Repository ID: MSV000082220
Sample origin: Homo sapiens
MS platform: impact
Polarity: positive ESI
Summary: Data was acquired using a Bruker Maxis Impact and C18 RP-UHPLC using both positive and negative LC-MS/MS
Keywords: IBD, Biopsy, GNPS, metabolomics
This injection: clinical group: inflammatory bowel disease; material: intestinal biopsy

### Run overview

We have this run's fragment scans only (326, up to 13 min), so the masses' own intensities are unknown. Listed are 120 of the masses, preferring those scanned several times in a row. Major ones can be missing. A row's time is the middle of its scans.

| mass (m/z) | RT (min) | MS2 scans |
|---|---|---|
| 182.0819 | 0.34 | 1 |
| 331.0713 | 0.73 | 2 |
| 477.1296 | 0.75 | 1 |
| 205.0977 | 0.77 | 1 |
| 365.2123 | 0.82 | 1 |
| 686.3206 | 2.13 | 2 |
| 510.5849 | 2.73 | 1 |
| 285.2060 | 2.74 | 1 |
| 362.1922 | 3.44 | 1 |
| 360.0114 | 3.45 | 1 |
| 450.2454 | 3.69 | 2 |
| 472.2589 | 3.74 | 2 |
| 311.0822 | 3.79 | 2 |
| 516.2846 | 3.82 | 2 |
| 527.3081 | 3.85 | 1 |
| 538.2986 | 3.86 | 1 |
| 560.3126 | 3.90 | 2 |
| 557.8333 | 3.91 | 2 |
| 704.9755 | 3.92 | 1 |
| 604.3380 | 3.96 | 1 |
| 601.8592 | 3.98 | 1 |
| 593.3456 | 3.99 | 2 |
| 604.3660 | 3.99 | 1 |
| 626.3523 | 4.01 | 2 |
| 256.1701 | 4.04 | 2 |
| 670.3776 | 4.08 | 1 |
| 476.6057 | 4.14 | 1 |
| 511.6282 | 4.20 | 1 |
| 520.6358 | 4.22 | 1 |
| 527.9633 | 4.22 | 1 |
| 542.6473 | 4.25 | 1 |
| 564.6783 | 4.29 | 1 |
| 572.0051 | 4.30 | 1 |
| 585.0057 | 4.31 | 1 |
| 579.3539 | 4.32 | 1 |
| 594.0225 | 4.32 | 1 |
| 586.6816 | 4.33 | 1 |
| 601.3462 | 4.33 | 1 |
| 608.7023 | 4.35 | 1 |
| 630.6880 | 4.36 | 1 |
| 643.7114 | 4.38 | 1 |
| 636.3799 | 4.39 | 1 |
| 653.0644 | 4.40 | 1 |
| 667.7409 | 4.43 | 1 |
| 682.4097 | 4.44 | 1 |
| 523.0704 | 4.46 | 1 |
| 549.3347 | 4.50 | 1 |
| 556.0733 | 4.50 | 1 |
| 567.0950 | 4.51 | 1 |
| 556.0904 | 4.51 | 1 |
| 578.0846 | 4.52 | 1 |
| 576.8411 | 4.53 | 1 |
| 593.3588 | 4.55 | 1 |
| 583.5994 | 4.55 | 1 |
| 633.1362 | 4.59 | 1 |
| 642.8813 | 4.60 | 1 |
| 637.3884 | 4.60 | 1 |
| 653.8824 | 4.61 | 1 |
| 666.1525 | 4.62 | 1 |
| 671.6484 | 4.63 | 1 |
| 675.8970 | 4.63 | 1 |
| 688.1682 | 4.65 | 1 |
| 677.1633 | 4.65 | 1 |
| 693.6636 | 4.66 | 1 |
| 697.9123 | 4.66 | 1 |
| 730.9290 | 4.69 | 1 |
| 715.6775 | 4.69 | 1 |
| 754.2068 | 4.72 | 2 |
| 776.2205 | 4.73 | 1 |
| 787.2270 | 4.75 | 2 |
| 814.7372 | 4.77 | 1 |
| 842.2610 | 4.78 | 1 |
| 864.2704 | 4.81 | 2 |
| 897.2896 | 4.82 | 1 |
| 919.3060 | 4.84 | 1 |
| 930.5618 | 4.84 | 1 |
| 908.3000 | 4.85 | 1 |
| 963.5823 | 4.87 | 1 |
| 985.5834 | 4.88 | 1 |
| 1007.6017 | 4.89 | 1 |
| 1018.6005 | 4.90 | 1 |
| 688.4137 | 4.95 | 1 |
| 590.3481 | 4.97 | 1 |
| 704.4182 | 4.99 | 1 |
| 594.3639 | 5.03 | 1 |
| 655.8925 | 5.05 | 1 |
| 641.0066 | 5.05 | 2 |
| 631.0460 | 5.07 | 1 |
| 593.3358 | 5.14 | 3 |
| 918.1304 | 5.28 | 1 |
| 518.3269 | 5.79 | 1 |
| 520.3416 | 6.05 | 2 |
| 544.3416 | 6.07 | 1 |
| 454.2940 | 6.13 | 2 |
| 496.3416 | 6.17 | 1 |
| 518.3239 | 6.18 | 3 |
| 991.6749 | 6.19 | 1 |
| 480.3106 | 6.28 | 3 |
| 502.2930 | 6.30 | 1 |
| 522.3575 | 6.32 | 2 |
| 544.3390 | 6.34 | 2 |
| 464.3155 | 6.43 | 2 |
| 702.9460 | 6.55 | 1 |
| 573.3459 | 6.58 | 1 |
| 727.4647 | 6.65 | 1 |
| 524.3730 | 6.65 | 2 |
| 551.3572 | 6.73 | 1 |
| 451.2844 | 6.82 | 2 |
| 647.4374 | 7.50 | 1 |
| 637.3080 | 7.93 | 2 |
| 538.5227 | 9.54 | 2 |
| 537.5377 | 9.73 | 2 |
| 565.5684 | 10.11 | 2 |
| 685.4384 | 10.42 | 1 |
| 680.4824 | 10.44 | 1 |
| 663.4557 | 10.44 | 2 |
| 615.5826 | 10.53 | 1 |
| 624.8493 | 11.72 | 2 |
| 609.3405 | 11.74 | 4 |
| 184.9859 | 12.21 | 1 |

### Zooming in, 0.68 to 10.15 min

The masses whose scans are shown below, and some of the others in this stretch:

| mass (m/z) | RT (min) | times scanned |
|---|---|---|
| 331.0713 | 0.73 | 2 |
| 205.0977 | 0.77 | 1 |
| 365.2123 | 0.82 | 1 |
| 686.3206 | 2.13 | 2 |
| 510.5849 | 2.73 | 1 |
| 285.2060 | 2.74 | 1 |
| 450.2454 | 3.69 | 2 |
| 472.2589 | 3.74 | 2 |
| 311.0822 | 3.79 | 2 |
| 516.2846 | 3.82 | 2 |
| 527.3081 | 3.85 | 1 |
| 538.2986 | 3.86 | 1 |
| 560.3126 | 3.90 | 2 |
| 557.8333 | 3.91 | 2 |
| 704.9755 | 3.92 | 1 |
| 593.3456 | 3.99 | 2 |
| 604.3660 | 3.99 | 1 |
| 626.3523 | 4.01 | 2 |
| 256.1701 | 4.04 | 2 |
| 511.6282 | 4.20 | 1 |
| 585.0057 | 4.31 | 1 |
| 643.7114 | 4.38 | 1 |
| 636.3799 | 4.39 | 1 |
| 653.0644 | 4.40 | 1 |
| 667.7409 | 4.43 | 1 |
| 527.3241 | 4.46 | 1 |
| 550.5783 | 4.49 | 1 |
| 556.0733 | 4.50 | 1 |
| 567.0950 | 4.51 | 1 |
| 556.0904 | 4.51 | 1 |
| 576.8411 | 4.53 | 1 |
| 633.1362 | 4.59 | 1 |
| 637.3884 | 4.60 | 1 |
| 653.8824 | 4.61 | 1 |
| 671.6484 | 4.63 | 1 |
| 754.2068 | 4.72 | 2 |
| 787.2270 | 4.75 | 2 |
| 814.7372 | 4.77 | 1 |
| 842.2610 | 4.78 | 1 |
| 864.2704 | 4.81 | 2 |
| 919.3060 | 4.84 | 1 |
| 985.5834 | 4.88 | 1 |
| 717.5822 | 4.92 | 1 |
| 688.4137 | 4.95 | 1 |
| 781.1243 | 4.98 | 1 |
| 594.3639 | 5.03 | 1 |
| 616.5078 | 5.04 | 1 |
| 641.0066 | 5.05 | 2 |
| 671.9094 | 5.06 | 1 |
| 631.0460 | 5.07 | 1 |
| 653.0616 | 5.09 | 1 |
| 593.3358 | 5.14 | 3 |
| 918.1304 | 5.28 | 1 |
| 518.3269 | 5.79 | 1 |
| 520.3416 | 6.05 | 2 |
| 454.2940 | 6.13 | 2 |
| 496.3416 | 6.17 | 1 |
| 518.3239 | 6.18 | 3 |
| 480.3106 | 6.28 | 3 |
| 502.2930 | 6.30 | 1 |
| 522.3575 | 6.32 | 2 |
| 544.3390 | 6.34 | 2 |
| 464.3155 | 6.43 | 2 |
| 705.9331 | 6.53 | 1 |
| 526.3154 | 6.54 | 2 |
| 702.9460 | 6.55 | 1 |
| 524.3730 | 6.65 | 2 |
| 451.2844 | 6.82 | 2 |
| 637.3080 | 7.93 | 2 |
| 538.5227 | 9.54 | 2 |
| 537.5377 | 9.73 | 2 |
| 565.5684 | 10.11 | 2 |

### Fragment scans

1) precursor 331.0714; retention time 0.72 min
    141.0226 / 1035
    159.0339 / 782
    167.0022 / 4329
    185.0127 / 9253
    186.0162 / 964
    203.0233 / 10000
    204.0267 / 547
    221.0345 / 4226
Likely metal adduct ion.

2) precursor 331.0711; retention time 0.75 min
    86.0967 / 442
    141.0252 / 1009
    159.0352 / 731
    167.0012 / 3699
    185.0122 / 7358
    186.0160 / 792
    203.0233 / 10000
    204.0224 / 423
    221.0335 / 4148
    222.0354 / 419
Likely metal adduct ion.

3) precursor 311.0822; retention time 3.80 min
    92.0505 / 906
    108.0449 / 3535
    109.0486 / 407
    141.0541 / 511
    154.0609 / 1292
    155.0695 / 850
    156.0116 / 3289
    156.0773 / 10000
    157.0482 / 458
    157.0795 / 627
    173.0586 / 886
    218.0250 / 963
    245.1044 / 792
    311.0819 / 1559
Peaks explained: 245.1044 C12H13N4O2+, 156.0773 C6H10N3O2+, 156.0116 C6H6NO2S+, 154.0609 C6H8N3O2+, 108.0449 C6H6NO+, 92.0505 C6H6N+. [M+H]+ of C12H14N4O4S, probably Sulfadimethoxine, COc1cc(NS(=O)(=O)c2ccc(N)cc2)nc(OC)n1.
Structure candidates for C12H14N4O4S [M+H]+, most likely first:
Sulfadimethoxine, COc1cc(NS(=O)(=O)c2ccc(N)cc2)nc(OC)n1, p=78%
sulphamoprine, COc1cc(OC)nc(NS(=O)(=O)c2ccc(N)cc2)n1, p=9%
Sulfadoxine, COc1ncnc(NS(=O)(=O)c2ccc(N)cc2)c1OC, p=5%
something else, p=8%

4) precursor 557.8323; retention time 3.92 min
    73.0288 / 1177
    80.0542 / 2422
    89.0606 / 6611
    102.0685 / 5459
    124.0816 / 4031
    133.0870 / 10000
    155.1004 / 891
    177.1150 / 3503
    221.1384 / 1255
Low-mass fragments fit 89.0606 C4H9O2+, 73.0288 C3H5O2+.

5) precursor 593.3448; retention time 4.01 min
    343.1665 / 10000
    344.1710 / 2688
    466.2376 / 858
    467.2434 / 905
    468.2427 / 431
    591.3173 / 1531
Candidate ion formulas, none certain: C31H49N2O9+ 0.25.

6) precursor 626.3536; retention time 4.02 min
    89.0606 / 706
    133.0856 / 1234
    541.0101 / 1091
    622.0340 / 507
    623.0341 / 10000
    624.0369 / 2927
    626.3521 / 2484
Ion formula probably C32H52NO11+. A better scan would help confirm this. Some main peaks are unassigned, so the spectrum may be mixed.

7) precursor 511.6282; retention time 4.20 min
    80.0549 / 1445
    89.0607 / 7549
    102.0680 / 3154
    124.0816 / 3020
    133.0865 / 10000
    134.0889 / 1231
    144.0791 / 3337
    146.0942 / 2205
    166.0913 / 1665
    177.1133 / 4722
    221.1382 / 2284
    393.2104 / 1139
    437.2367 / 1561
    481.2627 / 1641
Low-mass fragments fit 89.0607 C4H9O2+.

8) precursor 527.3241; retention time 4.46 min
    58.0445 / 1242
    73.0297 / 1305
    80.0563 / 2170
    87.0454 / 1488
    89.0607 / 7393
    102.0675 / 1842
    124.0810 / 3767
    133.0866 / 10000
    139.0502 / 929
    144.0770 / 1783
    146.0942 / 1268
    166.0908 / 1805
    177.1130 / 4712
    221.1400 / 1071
Low-mass fragments fit 139.0502 C6H7N2O2+, 89.0607 C4H9O2+.

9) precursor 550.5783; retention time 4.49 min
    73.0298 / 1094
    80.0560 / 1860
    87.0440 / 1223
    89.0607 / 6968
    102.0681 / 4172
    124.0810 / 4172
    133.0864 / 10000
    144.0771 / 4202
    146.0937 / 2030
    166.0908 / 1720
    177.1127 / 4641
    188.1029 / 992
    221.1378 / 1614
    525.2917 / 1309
Low-mass fragments fit 89.0607 C4H9O2+, 87.0440 C4H7O2+.

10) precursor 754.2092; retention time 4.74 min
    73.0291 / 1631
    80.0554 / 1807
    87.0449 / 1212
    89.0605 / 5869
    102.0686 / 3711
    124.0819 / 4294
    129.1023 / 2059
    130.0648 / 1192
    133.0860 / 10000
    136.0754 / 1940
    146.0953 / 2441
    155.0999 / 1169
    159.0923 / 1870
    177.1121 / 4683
Low-mass fragments fit 159.0923 C10H11N2+, 89.0605 C4H9O2+, 87.0449 C4H7O2+, 73.0291 C3H5O2+.

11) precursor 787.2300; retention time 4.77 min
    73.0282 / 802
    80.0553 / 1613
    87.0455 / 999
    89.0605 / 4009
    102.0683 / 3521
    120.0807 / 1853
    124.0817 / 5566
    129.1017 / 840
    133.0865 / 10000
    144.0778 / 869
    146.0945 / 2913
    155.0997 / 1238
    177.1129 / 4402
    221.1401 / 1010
Low-mass fragments fit 120.0807 C8H10N+, 89.0605 C4H9O2+, 73.0282 C3H5O2+.

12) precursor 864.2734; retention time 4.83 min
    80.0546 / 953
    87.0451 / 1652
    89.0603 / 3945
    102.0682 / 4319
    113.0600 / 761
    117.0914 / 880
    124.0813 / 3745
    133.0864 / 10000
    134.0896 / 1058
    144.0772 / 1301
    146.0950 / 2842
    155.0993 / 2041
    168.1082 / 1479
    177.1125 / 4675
Low-mass fragments fit 117.0914 C6H13O2+, 113.0600 C6H9O2+, 89.0603 C4H9O2+, 87.0451 C4H7O2+.

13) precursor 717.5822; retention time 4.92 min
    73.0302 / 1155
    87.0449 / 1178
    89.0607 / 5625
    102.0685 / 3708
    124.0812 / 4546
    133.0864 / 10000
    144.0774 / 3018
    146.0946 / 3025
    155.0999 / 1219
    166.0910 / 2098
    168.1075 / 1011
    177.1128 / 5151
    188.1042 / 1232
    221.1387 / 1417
Low-mass fragments fit 89.0607 C4H9O2+, 87.0449 C4H7O2+.

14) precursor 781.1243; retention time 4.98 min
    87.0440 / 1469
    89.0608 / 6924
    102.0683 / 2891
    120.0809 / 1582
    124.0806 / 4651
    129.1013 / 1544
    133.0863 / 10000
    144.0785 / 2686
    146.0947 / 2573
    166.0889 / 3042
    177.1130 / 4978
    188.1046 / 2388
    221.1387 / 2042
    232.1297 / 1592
Low-mass fragments fit 120.0809 C8H10N+, 87.0440 C4H7O2+.

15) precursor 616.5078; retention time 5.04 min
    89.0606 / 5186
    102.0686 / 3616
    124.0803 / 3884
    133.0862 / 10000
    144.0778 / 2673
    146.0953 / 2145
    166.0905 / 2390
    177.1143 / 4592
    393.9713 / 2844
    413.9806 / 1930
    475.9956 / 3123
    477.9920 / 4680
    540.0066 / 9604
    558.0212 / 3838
Low-mass fragments fit 89.0606 C4H9O2+.

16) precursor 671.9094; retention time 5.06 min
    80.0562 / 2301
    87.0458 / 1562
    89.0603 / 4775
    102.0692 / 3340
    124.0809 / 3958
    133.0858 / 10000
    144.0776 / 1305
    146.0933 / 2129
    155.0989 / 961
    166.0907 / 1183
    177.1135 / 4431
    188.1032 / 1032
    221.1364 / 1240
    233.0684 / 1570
Low-mass fragments fit 89.0603 C4H9O2+.

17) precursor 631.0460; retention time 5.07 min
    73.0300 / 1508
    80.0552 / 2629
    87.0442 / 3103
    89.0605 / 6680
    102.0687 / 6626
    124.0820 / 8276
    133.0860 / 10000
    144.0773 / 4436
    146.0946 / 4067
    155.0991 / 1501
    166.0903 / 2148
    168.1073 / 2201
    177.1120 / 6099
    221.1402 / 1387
Low-mass fragments fit 89.0605 C4H9O2+, 87.0442 C4H7O2+.

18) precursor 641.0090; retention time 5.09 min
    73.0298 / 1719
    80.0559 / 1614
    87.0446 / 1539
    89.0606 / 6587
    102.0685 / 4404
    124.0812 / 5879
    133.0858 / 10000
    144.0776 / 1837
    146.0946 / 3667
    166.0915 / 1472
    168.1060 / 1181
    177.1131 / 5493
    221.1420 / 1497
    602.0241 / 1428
Low-mass fragments fit 89.0606 C4H9O2+, 87.0446 C4H7O2+.

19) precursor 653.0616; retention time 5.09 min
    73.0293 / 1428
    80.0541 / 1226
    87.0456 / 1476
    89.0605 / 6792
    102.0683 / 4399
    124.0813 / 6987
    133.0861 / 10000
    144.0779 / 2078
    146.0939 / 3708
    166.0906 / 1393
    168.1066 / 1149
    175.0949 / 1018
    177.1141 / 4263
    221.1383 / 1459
Low-mass fragments fit 89.0605 C4H9O2+, 73.0293 C3H5O2+.

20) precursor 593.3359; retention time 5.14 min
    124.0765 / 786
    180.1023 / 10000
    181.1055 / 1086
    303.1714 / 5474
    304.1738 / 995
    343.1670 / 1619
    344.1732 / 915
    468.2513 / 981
Assigned product ions: 343.1670 C19H23N2O4+, 303.1714 C17H23N2O3+, 180.1023 C10H14NO2+. [M+H]+ of C33H44N4O6; best candidate, uncertain: Urobilinogen, CCC1=C(C)C(Cc2[nH]c(Cc3[nH]c(CC4NC(=O)C(C)=C4CC)c(C)c3CCC(=O)O)c(CCC(=O)O)c2C)NC1=O. Likely class: Tetrapyrroles and derivatives.
Structure candidates for C33H44N4O6 [M+H]+, most likely first:
Urobilinogen, CCC1=C(C)C(Cc2[nH]c(Cc3[nH]c(CC4NC(=O)C(C)=C4CC)c(C)c3CCC(=O)O)c(CCC(=O)O)c2C)NC1=O, p=65%
CCC1=C(C)C(Cc2[nH]c(Cc3[nH]c(CC4NC(=O)C(CC)=C4C)c(C)c3CCC(=O)O)c(CCC(=O)O)c2C)NC1=O, p=6%
something else, p=29%

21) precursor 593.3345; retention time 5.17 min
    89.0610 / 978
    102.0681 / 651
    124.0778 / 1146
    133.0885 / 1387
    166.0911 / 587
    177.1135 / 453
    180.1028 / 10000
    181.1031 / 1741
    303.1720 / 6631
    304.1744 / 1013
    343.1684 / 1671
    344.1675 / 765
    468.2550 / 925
Peaks explained: 468.2550 C31H34NO3+, 303.1720 C17H23N2O3+, 180.1028 C10H14NO2+. [M+H]+ of C33H44N4O6; best candidate, uncertain: Urobilinogen, CCC1=C(C)C(Cc2[nH]c(Cc3[nH]c(CC4NC(=O)C(C)=C4CC)c(C)c3CCC(=O)O)c(CCC(=O)O)c2C)NC1=O. Likely class: Tetrapyrroles and derivatives.
Structure candidates for C33H44N4O6 [M+H]+, most likely first:
Urobilinogen, CCC1=C(C)C(Cc2[nH]c(Cc3[nH]c(CC4NC(=O)C(C)=C4CC)c(C)c3CCC(=O)O)c(CCC(=O)O)c2C)NC1=O, p=63%
CCC1=C(C)C(Cc2[nH]c(Cc3[nH]c(CC4NC(=O)C(CC)=C4C)c(C)c3CCC(=O)O)c(CCC(=O)O)c2C)NC1=O, p=6%
something else, p=31%

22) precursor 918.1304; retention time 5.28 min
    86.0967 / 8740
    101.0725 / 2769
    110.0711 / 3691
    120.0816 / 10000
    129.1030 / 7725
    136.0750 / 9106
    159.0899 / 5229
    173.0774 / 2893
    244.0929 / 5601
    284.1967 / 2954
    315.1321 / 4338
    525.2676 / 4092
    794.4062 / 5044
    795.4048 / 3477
Low-mass fragments fit 129.1030 C6H13N2O+, 120.0816 C8H10N+, 110.0711 C5H8N3+, 86.0967 C5H12N+.

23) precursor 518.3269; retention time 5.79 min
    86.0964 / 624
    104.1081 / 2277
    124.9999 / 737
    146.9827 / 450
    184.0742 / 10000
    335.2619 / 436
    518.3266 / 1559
Fragment formulas: 184.0742 C5H15NO4P+, 104.1081 C5H14NO+. Ion C26H49NO7P+, likely [M+H]+ of C26H48NO7P; structure open. Likely class: Glycerophospholipids.

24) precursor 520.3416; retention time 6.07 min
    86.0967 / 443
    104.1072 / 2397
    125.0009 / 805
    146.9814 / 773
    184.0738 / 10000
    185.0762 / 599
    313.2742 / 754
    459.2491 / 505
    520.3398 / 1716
Assigned ions: 184.0738 C5H15NO4P+, 104.1072 C5H14NO+. Tentatively the lipid LPC 18:2 (C26H50NO7P, [M+H]+).

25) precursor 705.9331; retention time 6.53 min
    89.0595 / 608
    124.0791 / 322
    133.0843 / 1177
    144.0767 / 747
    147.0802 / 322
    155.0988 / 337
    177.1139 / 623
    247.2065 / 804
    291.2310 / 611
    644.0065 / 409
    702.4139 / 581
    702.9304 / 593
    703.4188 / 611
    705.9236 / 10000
Low-mass fragments fit 89.0595 C4H9O2+.

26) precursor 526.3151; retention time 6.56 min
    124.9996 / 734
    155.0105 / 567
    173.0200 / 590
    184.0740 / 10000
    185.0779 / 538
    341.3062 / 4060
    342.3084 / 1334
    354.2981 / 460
Fragment formulas: 341.3062 C21H41O3+, 184.0740 C5H15NO4P+. Tentatively the lipid LPS 18:0 (C24H48NO9P, [M+H]+).

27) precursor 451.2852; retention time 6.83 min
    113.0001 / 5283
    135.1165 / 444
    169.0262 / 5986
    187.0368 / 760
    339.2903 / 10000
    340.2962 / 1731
Assigned ions: 339.2903 C21H39O3+, 187.0368 C4H12O6P+, 169.0262 C4H10O5P+, 113.0001 CH6O4P+. Tentatively CCCCCCCCC=CCCCCCCCC(=O)OCC(O)COP(=O)(O)OC or a related isomer (C22H43O7P, [M+H]+). Likely class: Glycerophospholipids.

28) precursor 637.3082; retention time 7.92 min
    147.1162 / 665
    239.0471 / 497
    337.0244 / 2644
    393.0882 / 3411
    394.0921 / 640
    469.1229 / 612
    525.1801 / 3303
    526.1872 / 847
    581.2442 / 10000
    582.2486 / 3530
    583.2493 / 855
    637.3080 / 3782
Neutral losses: C4H8 to 581.2442. Peaks explained: 581.2442 C29H43O8P2+, 393.0882 C15H23O8P2+. Ion formula probably C33H51O8P2+.
Structure candidates for C33H50O8P2 [M+H]+, most likely first:
CC(C)(C)c1ccc(OP2(=O)OCC3(CO2)COP(=O)(Oc2ccc(C(C)(C)C)cc2C(C)(C)C)OC3)c(C(C)(C)C)c1, p=47%
something else, p=53%

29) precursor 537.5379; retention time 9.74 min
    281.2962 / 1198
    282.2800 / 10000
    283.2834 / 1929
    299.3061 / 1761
Fragment formulas: 299.3061 C18H39N2O+, 282.2800 C18H36NO+. Tentatively N-[2-(hexadecanoylamino)ethyl]hexadecanamide, CCCCCCCCCCCCCCCC(=O)NCCNC(=O)CCCCCCCCCCCCCCC or a related isomer (C34H68N2O2, [M+H]+). Likely class: Fatty Acyls.

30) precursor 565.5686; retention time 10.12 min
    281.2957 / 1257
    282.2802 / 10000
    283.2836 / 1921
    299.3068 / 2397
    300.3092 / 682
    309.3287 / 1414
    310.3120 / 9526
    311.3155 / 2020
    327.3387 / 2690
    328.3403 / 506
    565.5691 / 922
Peaks explained: 310.3120 C20H40NO+, 282.2802 C18H36NO+. Likely N-[2-(hexadecanoylamino)ethyl]octadecanamide, CCCCCCCCCCCCCCCCCC(=O)NCCNC(=O)CCCCCCCCCCCCCCC or a close isomer (C36H72N2O2, [M+H]+). Likely class: Fatty Acyls.

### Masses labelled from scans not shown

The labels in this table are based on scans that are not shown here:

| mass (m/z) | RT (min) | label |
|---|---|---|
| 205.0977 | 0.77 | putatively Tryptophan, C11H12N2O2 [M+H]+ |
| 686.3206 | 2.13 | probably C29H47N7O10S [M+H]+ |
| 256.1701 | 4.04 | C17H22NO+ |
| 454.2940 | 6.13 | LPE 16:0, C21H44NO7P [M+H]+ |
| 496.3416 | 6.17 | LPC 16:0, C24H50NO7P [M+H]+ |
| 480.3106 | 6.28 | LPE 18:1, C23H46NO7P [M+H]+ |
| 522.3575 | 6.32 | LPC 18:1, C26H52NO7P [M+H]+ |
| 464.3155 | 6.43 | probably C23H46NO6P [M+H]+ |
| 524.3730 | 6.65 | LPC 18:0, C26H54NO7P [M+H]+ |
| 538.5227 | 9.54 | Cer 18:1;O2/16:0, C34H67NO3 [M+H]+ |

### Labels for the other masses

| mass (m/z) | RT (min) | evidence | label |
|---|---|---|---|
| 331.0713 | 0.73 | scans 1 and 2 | probably a metal adduct ion |
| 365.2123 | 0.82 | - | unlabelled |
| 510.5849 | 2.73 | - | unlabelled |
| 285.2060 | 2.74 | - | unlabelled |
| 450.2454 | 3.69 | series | probably a PEG-type polymer or detergent, in a series 44.026 Da apart in neutral mass |
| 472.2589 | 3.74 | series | probably a PEG-type polymer or detergent, in a series 44.026 Da apart in neutral mass |
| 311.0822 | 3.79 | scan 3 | likely Sulfadimethoxine, C12H14N4O4S [M+H]+, often an added standard |
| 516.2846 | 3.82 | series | probably a PEG-type polymer or detergent, in a series 44.026 Da apart in neutral mass |
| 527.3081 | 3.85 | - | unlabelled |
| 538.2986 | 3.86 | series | probably a PEG-type polymer or detergent, in a series 44.026 Da apart in neutral mass |
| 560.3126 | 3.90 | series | probably a PEG-type polymer or detergent, in a series 44.026 Da apart in neutral mass |
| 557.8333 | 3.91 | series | probably a PEG-type polymer or detergent, in a series 44.026 Da apart in neutral mass |
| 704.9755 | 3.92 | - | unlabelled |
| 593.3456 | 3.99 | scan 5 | unlabelled |
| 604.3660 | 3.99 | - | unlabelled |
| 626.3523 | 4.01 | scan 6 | tentatively C32H52NO11+ (the spectrum may be mixed), in a PEG-type series, so probably a contaminant |
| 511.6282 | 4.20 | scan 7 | unlabelled |
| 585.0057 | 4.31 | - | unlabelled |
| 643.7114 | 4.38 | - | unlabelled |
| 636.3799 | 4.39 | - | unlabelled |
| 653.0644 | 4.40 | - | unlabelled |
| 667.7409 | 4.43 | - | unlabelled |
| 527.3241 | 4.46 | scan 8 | unlabelled |
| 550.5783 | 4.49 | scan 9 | unlabelled |
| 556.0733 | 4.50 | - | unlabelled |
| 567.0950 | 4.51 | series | probably a PEG-type polymer or detergent, in a series 44.026 Da apart in neutral mass |
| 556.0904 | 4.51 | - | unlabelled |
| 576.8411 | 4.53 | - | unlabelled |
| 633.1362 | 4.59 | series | probably a PEG-type polymer or detergent, in a series 44.026 Da apart in neutral mass |
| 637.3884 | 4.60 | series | probably a PEG-type polymer or detergent, in a series 44.026 Da apart in neutral mass |
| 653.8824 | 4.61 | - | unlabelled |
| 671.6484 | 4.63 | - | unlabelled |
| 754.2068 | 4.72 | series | probably a PEG-type polymer or detergent, in a series 44.026 Da apart in neutral mass |
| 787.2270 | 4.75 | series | probably a PEG-type polymer or detergent, in a series 44.026 Da apart in neutral mass |
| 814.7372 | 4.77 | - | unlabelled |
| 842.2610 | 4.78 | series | probably a PEG-type polymer or detergent, in a series 44.026 Da apart in neutral mass |
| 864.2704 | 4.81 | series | probably a PEG-type polymer or detergent, in a series 44.026 Da apart in neutral mass |
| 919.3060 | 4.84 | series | probably a PEG-type polymer or detergent, in a series 44.026 Da apart in neutral mass |
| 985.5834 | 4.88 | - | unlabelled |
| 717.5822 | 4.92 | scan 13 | unlabelled |
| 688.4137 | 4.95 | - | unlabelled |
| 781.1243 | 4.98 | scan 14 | unlabelled |
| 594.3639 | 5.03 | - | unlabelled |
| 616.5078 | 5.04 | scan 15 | unlabelled |
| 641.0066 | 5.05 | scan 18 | unlabelled |
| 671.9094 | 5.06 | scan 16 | unlabelled |
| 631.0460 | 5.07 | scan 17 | unlabelled |
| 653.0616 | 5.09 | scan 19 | unlabelled |
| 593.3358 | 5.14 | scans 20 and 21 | tentatively Urobilinogen, C33H44N4O6 [M+H]+ |
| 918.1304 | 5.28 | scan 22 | unlabelled |
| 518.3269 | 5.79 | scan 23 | probably C26H48NO7P [M+H]+ |
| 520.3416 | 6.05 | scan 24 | tentatively LPC 18:2, C26H50NO7P [M+H]+ |
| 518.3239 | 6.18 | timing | probably [M+Na]+ of the molecule that gives 496.3416 (LPC 16:0) |
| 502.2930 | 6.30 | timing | probably [M+Na]+ of the molecule that gives 480.3106 (LPE 18:1) |
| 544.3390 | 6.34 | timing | probably [M+Na]+ of the molecule that gives 522.3575 (LPC 18:1) |
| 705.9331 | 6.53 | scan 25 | unlabelled |
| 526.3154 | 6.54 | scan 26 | tentatively LPS 18:0, C24H48NO9P [M+H]+ |
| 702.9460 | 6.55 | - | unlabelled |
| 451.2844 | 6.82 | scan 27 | tentatively CCCCCCCCC=CCCCCCCCC(=O)OCC(O)COP(=O)(O)OC or an isomer, C22H43O7P [M+H]+ |
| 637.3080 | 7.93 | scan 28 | tentatively C33H51O8P2+ |
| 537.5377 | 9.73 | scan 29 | tentatively N-[2-(hexadecanoylamino)ethyl]hexadecanamide or an isomer, C34H68N2O2 [M+H]+, usually a lab contaminant |
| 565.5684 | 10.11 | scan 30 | likely N-[2-(hexadecanoylamino)ethyl]octadecanamide or an isomer, C36H72N2O2 [M+H]+, usually a lab contaminant |

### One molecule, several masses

- At 6.17 min, 2 masses probably come from one molecule, LPC 16:0 (C24H50NO7P): 496.3416 [M+H]+ and 518.3239 [M+Na]+.
- At 6.28 min, 2 masses probably come from one molecule, LPE 18:1 (C23H46NO7P): 480.3106 [M+H]+ and 502.2930 [M+Na]+.
- At 6.32 min, 2 masses probably come from one molecule, LPC 18:1 (C26H52NO7P): 522.3575 [M+H]+ and 544.3390 [M+Na]+.